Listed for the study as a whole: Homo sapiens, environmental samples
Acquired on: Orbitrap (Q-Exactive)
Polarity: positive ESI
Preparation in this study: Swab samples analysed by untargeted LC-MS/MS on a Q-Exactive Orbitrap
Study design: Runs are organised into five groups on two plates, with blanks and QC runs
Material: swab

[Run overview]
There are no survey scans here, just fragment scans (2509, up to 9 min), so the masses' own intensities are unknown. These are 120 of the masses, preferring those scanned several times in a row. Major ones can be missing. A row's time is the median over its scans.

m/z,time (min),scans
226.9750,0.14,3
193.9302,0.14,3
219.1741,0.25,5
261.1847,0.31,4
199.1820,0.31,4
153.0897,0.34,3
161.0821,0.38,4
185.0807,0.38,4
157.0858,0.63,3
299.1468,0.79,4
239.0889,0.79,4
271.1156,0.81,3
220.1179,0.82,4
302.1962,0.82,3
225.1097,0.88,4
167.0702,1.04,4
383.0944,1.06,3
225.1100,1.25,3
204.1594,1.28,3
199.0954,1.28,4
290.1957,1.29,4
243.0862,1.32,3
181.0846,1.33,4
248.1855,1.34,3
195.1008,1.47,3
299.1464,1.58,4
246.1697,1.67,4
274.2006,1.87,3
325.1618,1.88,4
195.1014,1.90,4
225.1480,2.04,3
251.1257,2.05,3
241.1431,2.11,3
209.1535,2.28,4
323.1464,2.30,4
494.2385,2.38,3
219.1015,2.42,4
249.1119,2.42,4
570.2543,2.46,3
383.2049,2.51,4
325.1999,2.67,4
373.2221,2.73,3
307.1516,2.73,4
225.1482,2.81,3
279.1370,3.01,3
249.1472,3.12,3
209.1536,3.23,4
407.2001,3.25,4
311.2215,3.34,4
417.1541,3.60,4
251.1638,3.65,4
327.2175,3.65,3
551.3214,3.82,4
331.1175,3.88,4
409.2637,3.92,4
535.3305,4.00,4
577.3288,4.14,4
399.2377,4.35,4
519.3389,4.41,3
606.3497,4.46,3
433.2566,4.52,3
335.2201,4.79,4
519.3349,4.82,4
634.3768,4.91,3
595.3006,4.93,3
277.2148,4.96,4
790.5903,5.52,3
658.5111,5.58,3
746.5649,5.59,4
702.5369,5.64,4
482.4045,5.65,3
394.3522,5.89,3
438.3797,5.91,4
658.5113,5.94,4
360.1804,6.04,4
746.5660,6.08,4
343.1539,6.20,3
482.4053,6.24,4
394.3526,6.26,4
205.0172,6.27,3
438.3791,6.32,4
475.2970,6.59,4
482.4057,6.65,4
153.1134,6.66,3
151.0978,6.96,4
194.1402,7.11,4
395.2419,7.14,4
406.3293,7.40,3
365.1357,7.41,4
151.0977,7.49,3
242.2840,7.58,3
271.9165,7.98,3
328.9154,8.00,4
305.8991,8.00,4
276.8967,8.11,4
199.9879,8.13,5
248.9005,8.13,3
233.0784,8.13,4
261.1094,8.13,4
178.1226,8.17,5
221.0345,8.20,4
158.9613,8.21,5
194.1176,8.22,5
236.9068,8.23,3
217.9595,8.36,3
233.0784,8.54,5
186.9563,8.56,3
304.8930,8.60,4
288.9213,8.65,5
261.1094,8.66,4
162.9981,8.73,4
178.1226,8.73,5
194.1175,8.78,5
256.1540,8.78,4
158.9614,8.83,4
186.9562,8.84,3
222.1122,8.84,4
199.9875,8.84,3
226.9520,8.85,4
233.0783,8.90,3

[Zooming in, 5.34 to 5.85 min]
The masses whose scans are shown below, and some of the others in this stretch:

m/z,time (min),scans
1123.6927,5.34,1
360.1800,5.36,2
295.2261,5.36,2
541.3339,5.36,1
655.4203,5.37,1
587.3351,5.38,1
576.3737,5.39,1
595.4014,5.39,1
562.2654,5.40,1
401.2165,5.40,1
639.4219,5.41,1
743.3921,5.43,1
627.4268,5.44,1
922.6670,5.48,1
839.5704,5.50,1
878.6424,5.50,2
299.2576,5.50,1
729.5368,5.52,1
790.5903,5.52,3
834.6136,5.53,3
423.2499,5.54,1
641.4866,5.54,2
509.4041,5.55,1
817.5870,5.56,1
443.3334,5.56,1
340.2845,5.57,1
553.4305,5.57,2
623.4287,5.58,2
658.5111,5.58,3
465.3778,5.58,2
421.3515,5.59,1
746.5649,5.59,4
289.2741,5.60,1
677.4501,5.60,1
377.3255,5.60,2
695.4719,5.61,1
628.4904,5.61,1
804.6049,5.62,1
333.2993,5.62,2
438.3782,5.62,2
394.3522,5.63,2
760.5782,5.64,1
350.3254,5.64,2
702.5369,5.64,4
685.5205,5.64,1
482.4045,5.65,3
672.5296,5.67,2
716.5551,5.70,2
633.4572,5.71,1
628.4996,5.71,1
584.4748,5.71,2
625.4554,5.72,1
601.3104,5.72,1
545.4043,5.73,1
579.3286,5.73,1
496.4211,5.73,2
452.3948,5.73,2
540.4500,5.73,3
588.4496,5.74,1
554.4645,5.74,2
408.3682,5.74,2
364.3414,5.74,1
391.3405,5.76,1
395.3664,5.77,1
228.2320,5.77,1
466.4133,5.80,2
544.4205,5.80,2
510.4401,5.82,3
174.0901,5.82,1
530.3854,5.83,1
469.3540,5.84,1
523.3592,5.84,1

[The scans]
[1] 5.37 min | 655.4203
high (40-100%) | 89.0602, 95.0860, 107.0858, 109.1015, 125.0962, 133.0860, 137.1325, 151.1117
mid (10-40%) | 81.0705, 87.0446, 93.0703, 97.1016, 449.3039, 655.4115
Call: C39H59O8+ fits the precursor's mass; [M+H]+ of C39H58O8. Structure not assigned.
Fragment ions: 81.0705 = C6H9+; 87.0446 = C4H7O2+; 93.0703 = C7H9+; 95.0860 = C7H11+; 97.1016 = C7H13+; 107.0858 = C8H11+; 109.1015 = C8H13+; 137.1325 = C10H17+; 151.1117 = C10H15O+; 449.3039 = C30H41O3+

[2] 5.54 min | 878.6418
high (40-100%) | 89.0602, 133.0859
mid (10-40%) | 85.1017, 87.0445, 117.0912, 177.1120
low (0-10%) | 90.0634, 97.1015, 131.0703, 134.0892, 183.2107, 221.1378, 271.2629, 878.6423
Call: C43H92NO16+; most likely C43H88O16 as [M+NH4]+. No structure assigned.
Fragment ions: 85.1017 = C6H13+; 87.0445 = C4H7O2+; 89.0602 = C4H9O2+; 117.0912 = C6H13O2+; 131.0703 = C6H11O3+; 177.1120 = C8H17O4+; 878.6423 = precursor
Structure candidates for C43H88O16 [M+NH4]+, most likely first: CCCCCCCCCCCCCOCCOCCOCCOCCOCCOCCOCCOCCOCCOCCOCCOCCOCCOCCOCCO, p=36%; CC(C)CCCCCCCCCCOCCOCCOCCOCCOCCOCCOCCOCCOCCOCCOCCOCCOCCOCCOCCO, p=7%; not listed, p=57%

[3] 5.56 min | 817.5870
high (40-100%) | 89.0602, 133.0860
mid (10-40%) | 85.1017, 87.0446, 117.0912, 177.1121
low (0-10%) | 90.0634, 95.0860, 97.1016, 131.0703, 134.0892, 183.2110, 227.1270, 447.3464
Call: Tentative composition C41H85O15+.
Fragment ions: 85.1017 = C6H13+; 87.0446 = C4H7O2+; 89.0602 = C4H9O2+; 97.1016 = C7H13+; 117.0912 = C6H13O2+; 131.0703 = C6H11O3+; 177.1121 = C8H17O4+
Structure candidates for C41H84O15 [M+H]+, most likely first: CCCCCCCCCCCCCOCCOCCOCCOCCOCCOCCOCCOCCOCCOCCOCCOCCOCCOCCO, p=43%; not listed, p=57%

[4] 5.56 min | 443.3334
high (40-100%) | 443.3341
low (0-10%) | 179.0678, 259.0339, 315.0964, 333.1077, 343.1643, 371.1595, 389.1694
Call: The ion is C23H48NaO6+. Another ion of the same compound would help confirm this.

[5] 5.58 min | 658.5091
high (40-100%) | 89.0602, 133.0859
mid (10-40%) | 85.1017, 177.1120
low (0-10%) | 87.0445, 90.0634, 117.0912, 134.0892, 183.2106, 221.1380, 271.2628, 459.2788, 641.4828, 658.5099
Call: Tentatively C13-Alcohol-10-ethoxylate, CCCCCCCCCCCCCOCCOCCOCCOCCOCCOCCOCCOCCOCCOCCO or a related isomer (C33H68O11, [M+NH4]+). Class: Organooxygen compounds.
Fragment ions: 85.1017 = C6H13+; 87.0445 = C4H7O2+; 89.0602 = C4H9O2+; 117.0912 = C6H13O2+; 177.1120 = C8H17O4+; 183.2106 = C13H27+; 221.1380 = C10H21O5+; 271.2628 = C17H35O2+; 459.2788 = C20H43O11+; 641.4828 = C33H69O11+ (loss of NH3); 658.5099 = precursor
Structure candidates for C33H68O11 [M+NH4]+, most likely first: C13-Alcohol-10-ethoxylate, CCCCCCCCCCCCCOCCOCCOCCOCCOCCOCCOCCOCCOCCOCCO, p=38%; CC(C)CCCCCCCCCCOCCOCCOCCOCCOCCOCCOCCOCCOCCOCCO, p=4%; not listed, p=58%

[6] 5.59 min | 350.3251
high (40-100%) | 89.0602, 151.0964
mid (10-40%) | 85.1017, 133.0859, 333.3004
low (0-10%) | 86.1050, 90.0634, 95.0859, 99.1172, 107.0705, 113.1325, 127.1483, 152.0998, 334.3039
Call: Tentatively 2-[2-(2-tridecoxyethoxy)ethoxy]ethanol, CCCCCCCCCCCCCOCCOCCOCCO or a related isomer (C19H40O4, [M+NH4]+). Class: Organooxygen compounds.
Fragment ions: 85.1017 = C6H13+; 107.0705 = C4H11O3+; 151.0964 = C6H15O4+; 333.3004 = C19H41O4+ (loss of NH3)

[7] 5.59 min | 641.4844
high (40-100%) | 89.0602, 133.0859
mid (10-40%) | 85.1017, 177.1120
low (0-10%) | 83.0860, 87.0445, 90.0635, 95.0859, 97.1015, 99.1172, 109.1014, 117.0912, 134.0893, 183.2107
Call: Appears at about the same time as scan 5, and together they fit one molecule, C33H68O11, as [M+NH4]+ there and [M+H]+ here. The ion is then C33H69O11+.
Fragment ions: 85.1017 = C6H13+; 87.0445 = C4H7O2+; 89.0602 = C4H9O2+; 117.0912 = C6H13O2+; 177.1120 = C8H17O4+
Structure candidates for C33H68O11 [M+H]+, most likely first: C13-Alcohol-10-ethoxylate, CCCCCCCCCCCCCOCCOCCOCCOCCOCCOCCOCCOCCOCCOCCO, p=27%; not listed, p=73%

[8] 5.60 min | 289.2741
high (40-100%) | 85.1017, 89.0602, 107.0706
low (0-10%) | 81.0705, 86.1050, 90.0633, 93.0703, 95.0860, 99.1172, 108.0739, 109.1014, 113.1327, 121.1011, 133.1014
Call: C17H37O3+; most likely C17H36O3 as [M+H]+. No structure assigned.
Fragment ions: 81.0705 = C6H9+; 85.1017 = C6H13+; 95.0860 = C7H11+; 99.1172 = C7H15+; 107.0706 = C4H11O3+; 109.1014 = C8H13+; 113.1327 = C8H17+
Structure candidates for C17H36O3 [M+H]+, most likely first: 2-(2-tridecoxyethoxy)ethanol, CCCCCCCCCCCCCOCCOCCO, p=10%; not listed, p=90%

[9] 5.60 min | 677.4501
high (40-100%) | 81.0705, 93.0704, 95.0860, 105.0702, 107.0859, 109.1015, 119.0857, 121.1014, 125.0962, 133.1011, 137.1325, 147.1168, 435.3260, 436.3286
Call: By mass alone: 147.1168 C11H15+, 137.1325 C10H17+, 119.0857 C9H11+, 109.1015 C8H13+, 107.0859 C8H11+, 105.0702 C8H9+, 95.0860 C7H11+, 93.0704 C7H9+, 81.0705 C6H9+. Formula candidates: C41H61N2O6+ 0.10.

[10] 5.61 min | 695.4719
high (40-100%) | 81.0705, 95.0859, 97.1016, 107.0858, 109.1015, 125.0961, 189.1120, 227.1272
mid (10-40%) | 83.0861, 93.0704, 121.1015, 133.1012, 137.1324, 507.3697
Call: Tentative composition C39H67O10+.
Fragment ions: 81.0705 = C6H9+; 83.0861 = C6H11+; 93.0704 = C7H9+; 95.0859 = C7H11+; 97.1016 = C7H13+; 107.0858 = C8H11+; 109.1015 = C8H13+; 137.1324 = C10H17+; 189.1120 = C9H17O4+; 227.1272 = C12H19O4+; 507.3697 = C30H51O6+

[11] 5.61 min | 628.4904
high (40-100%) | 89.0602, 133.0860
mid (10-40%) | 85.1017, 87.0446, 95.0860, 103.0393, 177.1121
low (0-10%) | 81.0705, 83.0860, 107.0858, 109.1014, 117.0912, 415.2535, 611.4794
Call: By mass alone: 117.0912 C6H13O2+, 109.1014 C8H13+, 107.0858 C8H11+, 103.0393 C4H7O3+, 95.0860 C7H11+, 89.0602 C4H9O2+, 87.0446 C4H7O2+, 85.1017 C6H13+, 83.0860 C6H11+, 81.0705 C6H9+. Often a marker: 89.0602 (polyethylene glycol unit); isomers are possible.

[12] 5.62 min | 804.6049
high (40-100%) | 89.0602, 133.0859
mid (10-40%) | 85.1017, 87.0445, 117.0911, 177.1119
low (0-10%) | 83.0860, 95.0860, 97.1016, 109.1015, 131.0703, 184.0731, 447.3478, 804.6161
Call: C40H86NO14+; most likely C40H82O14 as [M+NH4]+. No structure assigned. Class: Organooxygen compounds.
Fragment ions: 83.0860 = C6H11+; 85.1017 = C6H13+; 87.0445 = C4H7O2+; 89.0602 = C4H9O2+; 95.0860 = C7H11+; 97.1016 = C7H13+; 109.1015 = C8H13+; 117.0911 = C6H13O2+; 131.0703 = C6H11O3+; 177.1119 = C8H17O4+
Structure candidates for C40H82O14 [M+NH4]+, most likely first: CCCCCCCCCCCCCCOCCOCCOCCOCCOCCOCCOCCOCCOCCOCCOCCOCCOCCO, p=49%; not listed, p=51%

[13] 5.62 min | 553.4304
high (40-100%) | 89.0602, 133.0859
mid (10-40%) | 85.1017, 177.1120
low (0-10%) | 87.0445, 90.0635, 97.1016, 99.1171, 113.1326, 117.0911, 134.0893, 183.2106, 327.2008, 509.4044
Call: C29H61O9+; most likely C29H60O9 as [M+H]+. No structure assigned. Class: Organooxygen compounds.
Fragment ions: 85.1017 = C6H13+; 87.0445 = C4H7O2+; 89.0602 = C4H9O2+; 117.0911 = C6H13O2+; 177.1120 = C8H17O4+; 327.2008 = C14H31O8+; 509.4044 = C27H57O8+ (loss of C2H4O)
Structure candidates for C29H60O9 [M+H]+, most likely first: CCCCCCCCCCCCCOCCOCCOCCOCCOCCOCCOCCOCCO, p=36%; CC(C)CCCCCCCCCCOCCOCCOCCOCCOCCOCCOCCOCCO, p=5%; not listed, p=59%

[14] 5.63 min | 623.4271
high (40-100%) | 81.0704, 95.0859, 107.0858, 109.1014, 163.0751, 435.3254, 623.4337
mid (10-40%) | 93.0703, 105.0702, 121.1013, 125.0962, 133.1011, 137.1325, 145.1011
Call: Tentative composition C39H59O6+. A better scan would help confirm this.
Fragment ions: 81.0704 = C6H9+; 93.0703 = C7H9+; 95.0859 = C7H11+; 105.0702 = C8H9+; 107.0858 = C8H11+; 109.1014 = C8H13+; 137.1325 = C10H17+; 145.1011 = C11H13+; 163.0751 = C10H11O2+; 435.3254 = C30H43O2+; 623.4337 = precursor

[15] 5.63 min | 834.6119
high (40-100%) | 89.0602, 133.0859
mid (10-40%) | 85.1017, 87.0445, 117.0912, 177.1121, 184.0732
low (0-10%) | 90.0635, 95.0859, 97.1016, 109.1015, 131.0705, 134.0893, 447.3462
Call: Tentatively CCCCCCCCCCCCCOCCOCCOCCOCCOCCOCCOCCOCCOCCOCCOCCOCCOCCOCCO or a related isomer (C41H84O15, [M+NH4]+).
Fragment ions: 85.1017 = C6H13+; 87.0445 = C4H7O2+; 89.0602 = C4H9O2+; 95.0859 = C7H11+; 97.1016 = C7H13+; 109.1015 = C8H13+; 117.0912 = C6H13O2+; 131.0705 = C6H11O3+; 177.1121 = C8H17O4+; 447.3462 = C28H47O4+
Structure candidates for C41H84O15 [M+NH4]+, most likely first: CCCCCCCCCCCCCOCCOCCOCCOCCOCCOCCOCCOCCOCCOCCOCCOCCOCCOCCO, p=37%; CC(C)CCCCCCCCCCOCCOCCOCCOCCOCCOCCOCCOCCOCCOCCOCCOCCOCCOCCO, p=5%; not listed, p=58%

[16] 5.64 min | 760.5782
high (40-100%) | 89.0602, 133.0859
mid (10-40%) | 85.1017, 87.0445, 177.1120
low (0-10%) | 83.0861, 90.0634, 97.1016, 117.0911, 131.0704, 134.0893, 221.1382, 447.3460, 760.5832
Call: C38H82NO13+; most likely C38H78O13 as [M+NH4]+. No structure assigned. Class: Organooxygen compounds.
Fragment ions: 83.0861 = C6H11+; 85.1017 = C6H13+; 87.0445 = C4H7O2+; 89.0602 = C4H9O2+; 97.1016 = C7H13+; 117.0911 = C6H13O2+; 131.0704 = C6H11O3+; 177.1120 = C8H17O4+; 221.1382 = C10H21O5+; 760.5832 = precursor

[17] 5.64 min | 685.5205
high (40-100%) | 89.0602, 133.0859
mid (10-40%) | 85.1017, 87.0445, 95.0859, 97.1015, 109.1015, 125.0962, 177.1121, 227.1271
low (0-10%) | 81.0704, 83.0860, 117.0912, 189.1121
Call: Tentative composition C34H73N2O11+. Another ion of the same compound would help confirm this.
Fragment ions: 81.0704 = C6H9+; 83.0860 = C6H11+; 85.1017 = C6H13+; 87.0445 = C4H7O2+; 89.0602 = C4H9O2+; 95.0859 = C7H11+; 97.1015 = C7H13+; 109.1015 = C8H13+; 117.0912 = C6H13O2+; 177.1121 = C8H17O4+; 189.1121 = C9H17O4+; 227.1271 = C12H19O4+

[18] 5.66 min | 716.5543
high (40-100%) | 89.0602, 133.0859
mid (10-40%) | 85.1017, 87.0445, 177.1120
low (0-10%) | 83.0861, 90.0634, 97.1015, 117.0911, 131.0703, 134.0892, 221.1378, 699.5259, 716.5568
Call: Tentatively CCCCCCCCCCCCCCOCCOCCOCCOCCOCCOCCOCCOCCOCCOCCOCCO or a related isomer (C36H74O12, [M+NH4]+).
Fragment ions: 83.0861 = C6H11+; 85.1017 = C6H13+; 87.0445 = C4H7O2+; 89.0602 = C4H9O2+; 97.1015 = C7H13+; 117.0911 = C6H13O2+; 177.1120 = C8H17O4+; 221.1378 = C10H21O5+; 699.5259 = C36H75O12+ (loss of NH3); 716.5568 = precursor

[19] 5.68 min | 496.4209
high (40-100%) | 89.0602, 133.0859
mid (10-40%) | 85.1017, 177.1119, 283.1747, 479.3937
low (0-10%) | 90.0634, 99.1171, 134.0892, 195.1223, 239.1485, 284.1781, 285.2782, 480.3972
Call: Tentatively 3,6,9,12,15,18-Hexaoxadotriacontan-1-ol, CCCCCCCCCCCCCCOCCOCCOCCOCCOCCOCCO or a related isomer (C26H54O7, [M+NH4]+). Class: Organooxygen compounds.
Fragment ions: 85.1017 = C6H13+; 239.1485 = C10H23O6+; 283.1747 = C12H27O7+; 479.3937 = C26H55O7+ (loss of NH3)

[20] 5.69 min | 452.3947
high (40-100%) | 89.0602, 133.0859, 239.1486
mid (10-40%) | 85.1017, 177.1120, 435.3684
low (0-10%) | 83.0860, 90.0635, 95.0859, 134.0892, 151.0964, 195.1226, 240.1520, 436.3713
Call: Tentatively CCCCCCCCCCCCCCOCCOCCOCCOCCOCCO or a related isomer (C24H50O6, [M+NH4]+). Class: Organooxygen compounds.
Fragment ions: 83.0860 = C6H11+; 85.1017 = C6H13+; 95.0859 = C7H11+; 151.0964 = C6H15O4+; 195.1226 = C8H19O5+; 239.1486 = C10H23O6+; 435.3684 = C24H51O6+ (loss of NH3)

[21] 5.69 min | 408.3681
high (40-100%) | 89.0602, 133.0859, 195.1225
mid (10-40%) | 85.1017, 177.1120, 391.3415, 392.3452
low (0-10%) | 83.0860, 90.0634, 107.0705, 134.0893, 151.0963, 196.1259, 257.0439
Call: Tentatively 2-[2-[2-(2-tetradecoxyethoxy)ethoxy]ethoxy]ethanol, CCCCCCCCCCCCCCOCCOCCOCCOCCO or a related isomer (C22H46O5, [M+NH4]+).
Fragment ions: 83.0860 = C6H11+; 85.1017 = C6H13+; 107.0705 = C4H11O3+; 151.0963 = C6H15O4+; 195.1225 = C8H19O5+; 391.3415 = C22H47O5+ (loss of NH3)

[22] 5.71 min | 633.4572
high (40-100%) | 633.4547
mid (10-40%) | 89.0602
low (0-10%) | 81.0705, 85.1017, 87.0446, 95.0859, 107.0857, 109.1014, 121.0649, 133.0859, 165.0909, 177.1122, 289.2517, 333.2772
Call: C32H66NaO10+; most likely C32H66O10 as [M+Na]+. No structure assigned. Class: Organooxygen compounds. Another ion of the same compound would help confirm this.
Fragment ions: 81.0705 = C6H9+; 85.1017 = C6H13+; 87.0446 = C4H7O2+; 89.0602 = C4H9O2+; 95.0859 = C7H11+; 107.0857 = C8H11+; 109.1014 = C8H13+; 121.0649 = C8H9O+; 165.0909 = C10H13O2+; 177.1122 = C8H17O4+; 289.2517 = C20H33O+; 633.4547 = precursor

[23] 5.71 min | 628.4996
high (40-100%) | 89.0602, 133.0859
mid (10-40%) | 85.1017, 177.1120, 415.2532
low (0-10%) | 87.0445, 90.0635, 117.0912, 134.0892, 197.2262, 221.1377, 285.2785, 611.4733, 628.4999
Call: Elutes with scan 22, and together they fit one molecule, C32H66O10, as [M+Na]+ there and [M+NH4]+ here. The ion is then C32H70NO10+.
Fragment ions: 85.1017 = C6H13+; 87.0445 = C4H7O2+; 89.0602 = C4H9O2+; 117.0912 = C6H13O2+; 177.1120 = C8H17O4+; 197.2262 = C14H29+; 221.1377 = C10H21O5+; 285.2785 = C18H37O2+; 415.2532 = C18H39O10+; 611.4733 = C32H67O10+ (loss of NH3); 628.4999 = precursor

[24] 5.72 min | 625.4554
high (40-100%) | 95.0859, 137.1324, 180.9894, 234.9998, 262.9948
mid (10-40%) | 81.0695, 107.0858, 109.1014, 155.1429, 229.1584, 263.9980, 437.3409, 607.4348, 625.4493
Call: By mass alone: 155.1429 C10H19O+, 137.1324 C10H17+, 109.1014 C8H13+, 107.0858 C8H11+, 95.0859 C7H11+, 81.0695 C6H9+.

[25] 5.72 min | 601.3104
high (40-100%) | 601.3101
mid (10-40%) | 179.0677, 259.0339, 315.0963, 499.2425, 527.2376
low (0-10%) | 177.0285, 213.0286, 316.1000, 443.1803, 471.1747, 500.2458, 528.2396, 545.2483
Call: C28H51NaO10P+; most likely C28H51O10P as [M+Na]+. No structure assigned. A better scan would help confirm this.
Fragment ions: 177.0285 = C4H11NaO4P+; 179.0677 = C8H12NaO3+; 213.0286 = C7H11NaO4P+; 259.0339 = C8H13NaO6P+; 315.0963 = C12H21NaO6P+; 443.1803 = C19H33NaO8P+; 471.1747 = C20H33NaO9P+; 499.2425 = C23H41NaO8P+; 527.2376 = C24H41NaO9P+ (loss of C4H10O); 545.2483 = C24H43NaO10P+ (loss of C4H8); 601.3101 = precursor

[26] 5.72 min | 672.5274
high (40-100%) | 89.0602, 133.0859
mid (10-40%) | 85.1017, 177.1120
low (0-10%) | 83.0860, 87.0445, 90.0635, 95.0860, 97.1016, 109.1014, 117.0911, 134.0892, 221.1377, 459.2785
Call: C34H74NO11+; most likely C34H70O11 as [M+NH4]+. No structure assigned.
Fragment ions: 83.0860 = C6H11+; 85.1017 = C6H13+; 87.0445 = C4H7O2+; 89.0602 = C4H9O2+; 95.0860 = C7H11+; 97.1016 = C7H13+; 109.1014 = C8H13+; 117.0911 = C6H13O2+; 177.1120 = C8H17O4+; 221.1377 = C10H21O5+; 459.2785 = C20H43O11+
Structure candidates for C34H70O11 [M+NH4]+, most likely first: CCCCCCCCCCCCCCOCCOCCOCCOCCOCCOCCOCCOCCOCCOCCO, p=50%; not listed, p=50%

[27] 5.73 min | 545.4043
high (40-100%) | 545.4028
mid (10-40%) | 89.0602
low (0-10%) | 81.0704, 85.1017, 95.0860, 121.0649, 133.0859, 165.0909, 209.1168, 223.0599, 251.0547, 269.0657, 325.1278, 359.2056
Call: Tentatively CCCCCCCCCCCCCCOCCOCCOCCOCCOCCOCCOCCO or a related isomer (C28H58O8, [M+Na]+). Class: Organooxygen compounds. Another ion of the same compound would help confirm this.
Fragment ions: 81.0704 = C6H9+; 85.1017 = C6H13+; 95.0860 = C7H11+; 121.0649 = C8H9O+; 165.0909 = C10H13O2+; 209.1168 = C12H17O3+; 545.4028 = precursor

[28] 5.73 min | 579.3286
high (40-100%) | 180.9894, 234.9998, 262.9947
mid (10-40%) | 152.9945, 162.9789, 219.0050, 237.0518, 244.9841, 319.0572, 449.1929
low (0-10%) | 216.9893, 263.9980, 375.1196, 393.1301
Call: Appears at about the same time as scan 25, and together they fit one molecule, C28H51O10P, as [M+Na]+ there and [M+H]+ here. So this ion is probably C28H52O10P+.
Fragment ions: 152.9945 = C3H6O5P+; 162.9789 = C4H4O5P+; 180.9894 = C4H6O6P+; 216.9893 = C7H6O6P+; 219.0050 = C7H8O6P+; 234.9998 = C7H8O7P+; 237.0518 = C8H14O6P+; 244.9841 = C8H6O7P+; 262.9947 = C8H8O8P+; 393.1301 = C16H26O9P+; 449.1929 = C20H34O9P+

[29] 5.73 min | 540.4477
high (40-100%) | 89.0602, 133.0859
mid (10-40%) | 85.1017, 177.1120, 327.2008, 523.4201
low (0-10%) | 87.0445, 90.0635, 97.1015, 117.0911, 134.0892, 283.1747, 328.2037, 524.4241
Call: Elutes with scan 27, and the two masses fit one molecule, C28H58O8, as [M+Na]+ there and [M+NH4]+ here. Tentatively CCCCCCCCCCCCCCOCCOCCOCCOCCOCCOCCOCCO or a related isomer (C28H58O8, [M+NH4]+). Class: Organooxygen compounds.
Fragment ions: 85.1017 = C6H13+; 87.0445 = C4H7O2+; 117.0911 = C6H13O2+; 327.2008 = C14H31O8+; 523.4201 = C28H59O8+ (loss of NH3)

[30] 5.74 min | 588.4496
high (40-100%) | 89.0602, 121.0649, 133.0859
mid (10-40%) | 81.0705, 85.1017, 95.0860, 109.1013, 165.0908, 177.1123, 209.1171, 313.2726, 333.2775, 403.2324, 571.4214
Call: Tentative composition C32H62NO8+.
Fragment ions: 81.0705 = C6H9+; 85.1017 = C6H13+; 95.0860 = C7H11+; 109.1013 = C8H13+; 121.0649 = C8H9O+; 165.0908 = C10H13O2+; 209.1171 = C12H17O3+; 313.2726 = C19H37O3+; 403.2324 = C20H35O8+; 571.4214 = C32H59O8+ (loss of NH3)
Structure candidates for C32H58O8 [M+NH4]+, most likely first: CCCCCCCCCCCCc1ccc(OCCOCCOCCOCCOCCOCCOCCO)cc1, p=40%; not listed, p=60%

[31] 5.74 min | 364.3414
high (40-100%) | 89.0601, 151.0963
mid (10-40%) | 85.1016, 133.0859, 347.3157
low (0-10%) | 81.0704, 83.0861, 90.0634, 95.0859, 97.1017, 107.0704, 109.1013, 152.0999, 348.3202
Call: Tentatively 2-[2-(2-tetradecoxyethoxy)ethoxy]ethanol, CCCCCCCCCCCCCCOCCOCCOCCO or a related isomer (C20H42O4, [M+NH4]+). Class: Organooxygen compounds.
Fragment ions: 85.1016 = C6H13+; 95.0859 = C7H11+; 107.0704 = C4H11O3+; 109.1013 = C8H13+; 151.0963 = C6H15O4+; 347.3157 = C20H43O4+ (loss of NH3)

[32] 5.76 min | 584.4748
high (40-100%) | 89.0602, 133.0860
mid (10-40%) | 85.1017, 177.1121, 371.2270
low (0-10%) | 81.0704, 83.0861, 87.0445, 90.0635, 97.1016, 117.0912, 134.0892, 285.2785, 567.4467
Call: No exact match. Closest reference: Polidocanol, CCCCCCCCCCCCOCCOCCOCCOCCOCCOCCOCCOCCOCCO ([M+NH4]+ 600.4681), shifted by -15.9949 (-O). Ion C30H66NO9+, neutral C30H62O9. The scaffold is a hypothesis.
Fragment ions: 83.0861 = C6H11+; 85.1017 = C6H13+; 87.0445 = C4H7O2+; 89.0602 = C4H9O2+; 97.1016 = C7H13+; 117.0912 = C6H13O2+; 177.1121 = C8H17O4+; 285.2785 = C18H37O2+; 371.2270 = C16H35O9+; 567.4467 = C30H63O9+ (loss of NH3)

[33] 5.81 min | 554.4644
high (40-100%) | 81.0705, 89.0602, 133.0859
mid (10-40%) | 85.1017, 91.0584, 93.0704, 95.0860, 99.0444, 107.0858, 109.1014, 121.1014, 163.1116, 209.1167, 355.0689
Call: C29H64NO8+; most likely C29H60O8 as [M+NH4]+. No structure assigned. Class: Organooxygen compounds. A better scan would help confirm this.
Fragment ions: 81.0705 = C6H9+; 85.1017 = C6H13+; 93.0704 = C7H9+; 95.0860 = C7H11+; 99.0444 = C5H7O2+; 107.0858 = C8H11+; 109.1014 = C8H13+; 163.1116 = C11H15O+; 209.1167 = C12H17O3+

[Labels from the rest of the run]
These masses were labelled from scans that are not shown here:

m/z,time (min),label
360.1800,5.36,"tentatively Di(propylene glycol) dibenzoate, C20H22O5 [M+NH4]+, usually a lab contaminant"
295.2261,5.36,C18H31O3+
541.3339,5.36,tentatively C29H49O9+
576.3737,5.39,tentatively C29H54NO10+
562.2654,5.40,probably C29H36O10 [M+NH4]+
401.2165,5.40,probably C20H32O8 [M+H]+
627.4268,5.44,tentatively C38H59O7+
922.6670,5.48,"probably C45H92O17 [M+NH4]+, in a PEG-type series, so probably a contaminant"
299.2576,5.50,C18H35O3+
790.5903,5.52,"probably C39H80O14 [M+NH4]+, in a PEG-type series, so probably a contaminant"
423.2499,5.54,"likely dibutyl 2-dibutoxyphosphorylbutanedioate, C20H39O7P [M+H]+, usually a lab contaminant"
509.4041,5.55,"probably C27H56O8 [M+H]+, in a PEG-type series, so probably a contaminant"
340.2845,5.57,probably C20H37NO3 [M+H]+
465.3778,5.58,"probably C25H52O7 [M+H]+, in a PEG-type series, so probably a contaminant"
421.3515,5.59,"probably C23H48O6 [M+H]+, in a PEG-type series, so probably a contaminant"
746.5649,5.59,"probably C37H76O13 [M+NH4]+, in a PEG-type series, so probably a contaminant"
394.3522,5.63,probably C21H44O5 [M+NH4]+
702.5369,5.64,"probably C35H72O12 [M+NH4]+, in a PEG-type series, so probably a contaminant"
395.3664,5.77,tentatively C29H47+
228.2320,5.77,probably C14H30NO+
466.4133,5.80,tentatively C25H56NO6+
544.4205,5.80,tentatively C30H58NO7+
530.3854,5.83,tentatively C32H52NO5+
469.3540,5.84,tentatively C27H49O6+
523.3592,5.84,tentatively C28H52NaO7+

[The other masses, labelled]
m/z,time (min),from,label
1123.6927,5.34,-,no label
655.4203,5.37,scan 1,probably C39H58O8 [M+H]+
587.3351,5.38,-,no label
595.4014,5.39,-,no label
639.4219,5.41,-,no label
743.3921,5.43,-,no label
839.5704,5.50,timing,"probably [M+Na]+ of the molecule that gives 834.6136 (C41H84O15), usually a lab contaminant"
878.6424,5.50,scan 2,"probably C43H88O16 [M+NH4]+, in a PEG-type series, so probably a contaminant"
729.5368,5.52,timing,"probably [M+H]+ of the molecule that gives 746.5649 (C37H76O13), in a PEG-type series, so probably a contaminant"
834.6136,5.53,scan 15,"tentatively CCCCCCCCCCCCCOCCOCCOCCOCCOCCOCCOCCOCCOCCOCCOCCOCCOCCOCCO or an isomer, C41H84O15 [M+NH4]+, usually a lab contaminant"
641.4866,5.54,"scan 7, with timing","probably [M+H]+ of the molecule that gives 658.5111 (tentatively C13-Alcohol-10-ethoxylate or an isomer), usually a lab contaminant"
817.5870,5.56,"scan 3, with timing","probably [M+H]+ of the molecule that gives 834.6136 (C41H84O15), usually a lab contaminant"
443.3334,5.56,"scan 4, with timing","probably [M+Na]+ of the molecule that gives 421.3515 (C23H48O6), in a PEG-type series, so probably a contaminant"
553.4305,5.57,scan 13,"probably C29H60O9 [M+H]+, in a PEG-type series, so probably a contaminant"
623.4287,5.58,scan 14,tentatively C39H59O6+
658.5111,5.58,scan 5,"tentatively C13-Alcohol-10-ethoxylate or an isomer, C33H68O11 [M+NH4]+, usually a lab contaminant"
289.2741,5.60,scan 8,"probably C17H36O3 [M+H]+, in a PEG-type series, so probably a contaminant"
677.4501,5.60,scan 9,no label
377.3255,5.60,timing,probably [M+H]+ of the molecule that gives 394.3522 (C21H44O5)
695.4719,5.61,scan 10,tentatively C39H67O10+
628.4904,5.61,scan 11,no label
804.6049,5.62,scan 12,probably C40H82O14 [M+NH4]+
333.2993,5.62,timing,"probably [M+H]+ of the molecule that gives 350.3254 (tentatively 2-[2-(2-tridecoxyethoxy)ethoxy]ethanol or an isomer), usually a lab contaminant"
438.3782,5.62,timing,"probably [M+NH4]+ of the molecule that gives 421.3515 (C23H48O6), in a PEG-type series, so probably a contaminant"
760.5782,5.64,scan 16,probably C38H78O13 [M+NH4]+
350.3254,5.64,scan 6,"tentatively 2-[2-(2-tridecoxyethoxy)ethoxy]ethanol or an isomer, C19H40O4 [M+NH4]+, usually a lab contaminant"
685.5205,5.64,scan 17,tentatively C34H73N2O11+
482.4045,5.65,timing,"probably [M+NH4]+ of the molecule that gives 465.3778 (C25H52O7), in a PEG-type series, so probably a contaminant"
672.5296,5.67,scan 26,probably C34H70O11 [M+NH4]+
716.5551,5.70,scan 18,"tentatively CCCCCCCCCCCCCCOCCOCCOCCOCCOCCOCCOCCOCCOCCOCCOCCO or an isomer, C36H74O12 [M+NH4]+, usually a lab contaminant"
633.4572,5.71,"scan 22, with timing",probably [M+Na]+ of the molecule that gives 628.4996 (C32H66O10)
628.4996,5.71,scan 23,probably C32H66O10 [M+NH4]+
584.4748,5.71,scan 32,probably C30H62O9 [M+NH4]+
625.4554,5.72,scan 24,no label
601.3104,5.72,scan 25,probably C28H51O10P [M+Na]+
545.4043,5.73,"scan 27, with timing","probably [M+Na]+ of the molecule that gives 540.4500 (tentatively CCCCCCCCCCCCCCOCCOCCOCCOCCOCCOCCOCCO or an isomer), usually a lab contaminant"
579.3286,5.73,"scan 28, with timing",probably [M+H]+ of the molecule that gives 601.3104 (C28H51O10P)
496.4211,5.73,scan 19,"tentatively 3,6,9,12,15,18-Hexaoxadotriacontan-1-ol or an isomer, C26H54O7 [M+NH4]+, usually a lab contaminant"
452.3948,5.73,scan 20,"tentatively CCCCCCCCCCCCCCOCCOCCOCCOCCOCCO or an isomer, C24H50O6 [M+NH4]+, usually a lab contaminant"
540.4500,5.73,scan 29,"tentatively CCCCCCCCCCCCCCOCCOCCOCCOCCOCCOCCOCCO or an isomer, C28H58O8 [M+NH4]+, usually a lab contaminant"
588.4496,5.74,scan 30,tentatively C32H62NO8+
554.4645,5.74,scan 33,probably C29H60O8 [M+NH4]+
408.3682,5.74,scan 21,"tentatively 2-[2-[2-(2-tetradecoxyethoxy)ethoxy]ethoxy]ethanol or an isomer, C22H46O5 [M+NH4]+, usually a lab contaminant"
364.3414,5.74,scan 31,"tentatively 2-[2-(2-tetradecoxyethoxy)ethoxy]ethanol or an isomer, C20H42O4 [M+NH4]+, usually a lab contaminant"
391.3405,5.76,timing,"probably [M+H]+ of the molecule that gives 408.3682 (C22H46O5), usually a lab contaminant"
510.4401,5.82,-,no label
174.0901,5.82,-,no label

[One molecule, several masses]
- At 5.53 min, 3 masses probably come from one molecule, tentatively CCCCCCCCCCCCCOCCOCCOCCOCCOCCOCCOCCOCCOCCOCCOCCOCCOCCOCCO or an isomer (C41H84O15), usually a lab contaminant: 834.6136 [M+NH4]+, 817.5870 [M+H]+ and 839.5704 [M+Na]+.
- At 5.58 min, 2 masses probably come from one molecule, tentatively C13-Alcohol-10-ethoxylate or an isomer (C33H68O11), usually a lab contaminant: 658.5111 [M+NH4]+ and 641.4866 [M+H]+.
- At 5.58 min, 2 masses probably come from one molecule, C25H52O7, in a PEG-type series, so probably a contaminant: 465.3778 [M+H]+ and 482.4045 [M+NH4]+.
- At 5.59 min, 3 masses probably come from one molecule, C23H48O6, in a PEG-type series, so probably a contaminant: 421.3515 [M+H]+, 443.3334 [M+Na]+ and 438.3782 [M+NH4]+.
- At 5.59 min, 2 masses probably come from one molecule, C37H76O13, in a PEG-type series, so probably a contaminant: 746.5649 [M+NH4]+ and 729.5368 [M+H]+.
- At 5.63 min, 2 masses probably come from one molecule, C21H44O5: 394.3522 [M+NH4]+ and 377.3255 [M+H]+.
- At 5.64 min, 2 masses probably come from one molecule, tentatively 2-[2-(2-tridecoxyethoxy)ethoxy]ethanol or an isomer (C19H40O4), usually a lab contaminant: 350.3254 [M+NH4]+ and 333.2993 [M+H]+.
- At 5.71 min, 2 masses probably come from one molecule, C32H66O10: 628.4996 [M+NH4]+ and 633.4572 [M+Na]+.
- At 5.72 min, 2 masses probably come from one molecule, C28H51O10P: 601.3104 [M+Na]+ and 579.3286 [M+H]+.
- At 5.73 min, 2 masses probably come from one molecule, tentatively CCCCCCCCCCCCCCOCCOCCOCCOCCOCCOCCOCCO or an isomer (C28H58O8), usually a lab contaminant: 540.4500 [M+NH4]+ and 545.4043 [M+Na]+.
- At 5.74 min, 2 masses probably come from one molecule, tentatively 2-[2-[2-(2-tetradecoxyethoxy)ethoxy]ethoxy]ethanol or an isomer (C22H46O5), usually a lab contaminant: 408.3682 [M+NH4]+ and 391.3405 [M+H]+.